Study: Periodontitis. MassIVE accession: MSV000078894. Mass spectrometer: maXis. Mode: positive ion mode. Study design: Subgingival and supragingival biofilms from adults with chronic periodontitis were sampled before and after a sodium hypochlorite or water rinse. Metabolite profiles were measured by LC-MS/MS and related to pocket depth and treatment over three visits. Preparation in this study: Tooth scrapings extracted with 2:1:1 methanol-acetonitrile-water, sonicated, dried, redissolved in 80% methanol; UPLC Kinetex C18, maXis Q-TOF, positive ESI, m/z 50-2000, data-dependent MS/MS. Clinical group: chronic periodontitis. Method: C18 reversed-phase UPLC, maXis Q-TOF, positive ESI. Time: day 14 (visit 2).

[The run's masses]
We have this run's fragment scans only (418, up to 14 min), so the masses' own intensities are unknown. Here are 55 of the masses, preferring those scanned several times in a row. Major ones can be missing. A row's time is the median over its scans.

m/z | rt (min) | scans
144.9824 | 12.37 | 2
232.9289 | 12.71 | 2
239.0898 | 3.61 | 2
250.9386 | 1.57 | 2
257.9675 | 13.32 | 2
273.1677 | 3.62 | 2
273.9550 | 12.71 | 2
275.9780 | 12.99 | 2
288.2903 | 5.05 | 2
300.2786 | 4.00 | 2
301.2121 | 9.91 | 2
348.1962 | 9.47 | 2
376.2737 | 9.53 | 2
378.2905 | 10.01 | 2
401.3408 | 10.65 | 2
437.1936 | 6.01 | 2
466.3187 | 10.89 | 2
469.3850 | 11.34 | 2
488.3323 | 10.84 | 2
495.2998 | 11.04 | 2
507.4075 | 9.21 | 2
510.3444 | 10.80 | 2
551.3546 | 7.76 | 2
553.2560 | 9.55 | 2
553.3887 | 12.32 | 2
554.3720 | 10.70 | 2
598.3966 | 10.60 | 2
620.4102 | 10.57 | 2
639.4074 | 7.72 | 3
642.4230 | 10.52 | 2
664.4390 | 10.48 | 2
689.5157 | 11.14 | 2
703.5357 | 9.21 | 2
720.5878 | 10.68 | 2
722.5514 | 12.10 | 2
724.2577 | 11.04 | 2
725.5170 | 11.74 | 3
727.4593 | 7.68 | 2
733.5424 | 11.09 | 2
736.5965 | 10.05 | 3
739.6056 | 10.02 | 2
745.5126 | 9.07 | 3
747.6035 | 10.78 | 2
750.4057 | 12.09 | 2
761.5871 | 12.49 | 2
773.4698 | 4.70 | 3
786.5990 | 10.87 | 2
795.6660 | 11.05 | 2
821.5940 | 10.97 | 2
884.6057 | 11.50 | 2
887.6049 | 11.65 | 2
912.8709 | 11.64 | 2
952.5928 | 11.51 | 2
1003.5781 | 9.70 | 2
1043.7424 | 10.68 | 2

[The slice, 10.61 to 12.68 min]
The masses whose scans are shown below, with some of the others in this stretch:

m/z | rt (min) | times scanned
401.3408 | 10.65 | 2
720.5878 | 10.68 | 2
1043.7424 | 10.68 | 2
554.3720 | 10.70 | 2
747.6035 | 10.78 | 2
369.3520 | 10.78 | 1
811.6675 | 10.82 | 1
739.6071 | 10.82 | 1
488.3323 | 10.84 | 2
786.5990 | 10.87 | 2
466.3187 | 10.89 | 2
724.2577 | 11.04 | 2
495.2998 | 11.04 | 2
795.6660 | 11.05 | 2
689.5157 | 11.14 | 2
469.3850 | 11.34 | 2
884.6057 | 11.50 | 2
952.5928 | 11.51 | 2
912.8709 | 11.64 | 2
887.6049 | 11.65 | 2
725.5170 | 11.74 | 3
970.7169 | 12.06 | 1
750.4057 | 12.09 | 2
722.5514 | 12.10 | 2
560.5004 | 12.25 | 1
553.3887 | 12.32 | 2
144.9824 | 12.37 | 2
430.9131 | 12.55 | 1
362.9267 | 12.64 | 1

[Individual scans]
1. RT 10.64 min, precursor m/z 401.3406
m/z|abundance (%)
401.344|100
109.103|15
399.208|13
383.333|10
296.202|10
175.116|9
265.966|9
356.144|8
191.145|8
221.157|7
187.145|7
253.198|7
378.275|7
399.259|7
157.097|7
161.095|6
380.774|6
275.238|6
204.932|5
Ion C27H45O2+, likely [M+H]+ of C27H44O2; structure open.

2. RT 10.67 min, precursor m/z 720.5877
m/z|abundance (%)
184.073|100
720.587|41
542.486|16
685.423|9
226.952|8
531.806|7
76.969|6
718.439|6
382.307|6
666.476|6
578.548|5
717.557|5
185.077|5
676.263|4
[M+H]+ of PC O-32:0, C40H82NO7P (rule-based lipid annotation).
Peak formulas, by exact mass:
m/z 184.073 C5H15NO4P+
m/z 720.587 precursor

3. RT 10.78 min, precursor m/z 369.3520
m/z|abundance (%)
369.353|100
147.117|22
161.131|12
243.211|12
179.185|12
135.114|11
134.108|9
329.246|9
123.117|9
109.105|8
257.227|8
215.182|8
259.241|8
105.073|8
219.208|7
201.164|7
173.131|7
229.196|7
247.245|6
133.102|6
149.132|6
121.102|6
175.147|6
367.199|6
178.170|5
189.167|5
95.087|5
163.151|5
Ion formula C27H45+; adduct and structure open.
Peak formulas, by exact mass:
m/z 95.087 C7H11+
m/z 121.102 C9H13+
m/z 123.117 C9H15+
m/z 133.102 C10H13+
m/z 147.117 C11H15+
m/z 149.132 C11H17+
m/z 161.131 C12H17+
m/z 175.147 C13H19+
m/z 201.164 C15H21+
m/z 215.182 C16H23+
m/z 229.196 C17H25+
m/z 243.211 C18H27+
m/z 247.245 C18H31+
m/z 257.227 C19H29+
m/z 259.241 C19H31+
m/z 369.353 precursor

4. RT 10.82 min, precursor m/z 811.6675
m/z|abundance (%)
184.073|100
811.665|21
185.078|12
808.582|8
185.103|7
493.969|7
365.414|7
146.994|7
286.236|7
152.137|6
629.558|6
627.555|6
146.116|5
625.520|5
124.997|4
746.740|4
Level 3: SM 42:3;O2 | C47H91N2O6P | [M+H]+.
Peak formulas, by exact mass:
m/z 124.997 C4HN2O3+
m/z 146.116 C7H16NO2+
m/z 184.073 C5H15NO4P+
m/z 185.103 C5H18N2O3P+
m/z 286.236 C16H32NO3+
m/z 365.414 C26H53+
m/z 811.665 precursor

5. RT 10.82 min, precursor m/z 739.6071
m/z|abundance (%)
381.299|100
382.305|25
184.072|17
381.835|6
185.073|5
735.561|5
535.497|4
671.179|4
Ion formula C42H84NaO8+; adduct and structure open.

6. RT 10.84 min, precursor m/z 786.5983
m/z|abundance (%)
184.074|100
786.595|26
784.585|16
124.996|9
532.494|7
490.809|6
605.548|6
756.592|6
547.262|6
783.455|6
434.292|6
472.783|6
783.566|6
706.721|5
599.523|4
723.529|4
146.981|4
Ion formula probably C44H85NO8P+. This scan alone may not settle the call.
Peak formulas, by exact mass:
m/z 532.494 C31H66NO5+
m/z 723.529 C42H76O7P+
m/z 756.592 C43H83NO7P+
m/z 786.595 precursor

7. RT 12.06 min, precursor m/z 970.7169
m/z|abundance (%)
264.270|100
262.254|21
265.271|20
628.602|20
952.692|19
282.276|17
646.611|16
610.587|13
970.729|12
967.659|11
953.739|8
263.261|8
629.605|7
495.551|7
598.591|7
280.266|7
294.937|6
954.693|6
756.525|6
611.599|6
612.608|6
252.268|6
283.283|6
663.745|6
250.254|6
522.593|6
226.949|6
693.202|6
Probably Hex2Cer 42:3;O2, C54H99NO13, as [M+H]+.
Peak formulas, by exact mass:
m/z 250.254 C17H32N+
m/z 252.268 C17H34N+
m/z 262.254 C18H32N+
m/z 264.270 C18H34N+
m/z 280.266 C18H34NO+
m/z 495.551 C34H71O+
m/z 598.591 C41H76NO+
m/z 610.587 C42H76NO+
m/z 611.599 C39H79O4+
m/z 612.608 C42H78NO+
m/z 628.602 C42H78NO2+
m/z 646.611 C42H80NO3+
m/z 663.745 C46H95O+
m/z 756.525 C41H74NO11+
m/z 954.693 C53H96NO13+
m/z 970.729 precursor

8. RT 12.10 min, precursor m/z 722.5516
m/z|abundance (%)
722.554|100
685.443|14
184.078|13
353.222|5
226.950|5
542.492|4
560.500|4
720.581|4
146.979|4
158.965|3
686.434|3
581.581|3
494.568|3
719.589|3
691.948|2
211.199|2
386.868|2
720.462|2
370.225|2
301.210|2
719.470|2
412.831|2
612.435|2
Ion formula C40H77NNaO8+; adduct and structure open. This ion alone may not settle the call.

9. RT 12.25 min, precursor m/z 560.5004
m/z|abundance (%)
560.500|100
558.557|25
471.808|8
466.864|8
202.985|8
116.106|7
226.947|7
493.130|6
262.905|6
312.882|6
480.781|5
Ion formula C34H67NNaO3+; adduct and structure open. This ion alone may not settle the call.

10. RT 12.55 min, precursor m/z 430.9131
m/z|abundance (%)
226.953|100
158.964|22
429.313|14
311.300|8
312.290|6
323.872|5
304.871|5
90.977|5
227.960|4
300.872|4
Likely salt cluster ion.

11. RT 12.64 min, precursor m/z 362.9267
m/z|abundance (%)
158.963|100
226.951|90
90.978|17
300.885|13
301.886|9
Likely salt cluster ion.

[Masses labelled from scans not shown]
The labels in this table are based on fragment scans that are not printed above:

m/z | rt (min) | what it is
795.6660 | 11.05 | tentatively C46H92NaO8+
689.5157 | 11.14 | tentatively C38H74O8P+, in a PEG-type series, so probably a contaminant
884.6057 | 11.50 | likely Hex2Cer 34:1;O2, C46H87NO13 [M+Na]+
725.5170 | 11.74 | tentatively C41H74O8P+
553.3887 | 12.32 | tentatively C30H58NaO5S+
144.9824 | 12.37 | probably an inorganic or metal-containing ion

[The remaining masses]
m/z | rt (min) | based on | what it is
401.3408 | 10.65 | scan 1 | probably C27H44O2 [M+H]+
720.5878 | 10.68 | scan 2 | PC O-32:0, C40H82NO7P [M+H]+
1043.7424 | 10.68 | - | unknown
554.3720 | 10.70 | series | likely a PEG-type polymer or detergent, in a series 44.026 Da apart in neutral mass
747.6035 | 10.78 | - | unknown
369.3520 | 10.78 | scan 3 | C27H45+
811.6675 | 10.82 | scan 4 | SM 42:3;O2, C47H91N2O6P [M+H]+
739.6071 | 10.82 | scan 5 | C42H84NaO8+
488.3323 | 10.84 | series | likely a PEG-type polymer or detergent, in a series 44.026 Da apart in neutral mass
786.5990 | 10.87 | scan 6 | tentatively C44H85NO8P+
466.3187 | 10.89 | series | likely a PEG-type polymer or detergent, in a series 44.026 Da apart in neutral mass
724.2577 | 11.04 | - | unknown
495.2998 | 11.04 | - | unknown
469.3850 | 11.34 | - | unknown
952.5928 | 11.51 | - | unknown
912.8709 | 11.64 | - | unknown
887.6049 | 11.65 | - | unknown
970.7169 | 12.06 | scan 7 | likely Hex2Cer 42:3;O2, C54H99NO13 [M+H]+
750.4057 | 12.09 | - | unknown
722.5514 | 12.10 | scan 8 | probably C40H77NNaO8+
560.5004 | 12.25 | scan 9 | probably C34H67NNaO3+
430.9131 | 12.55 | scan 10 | probably a salt cluster ion
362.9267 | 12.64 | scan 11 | probably a salt cluster ion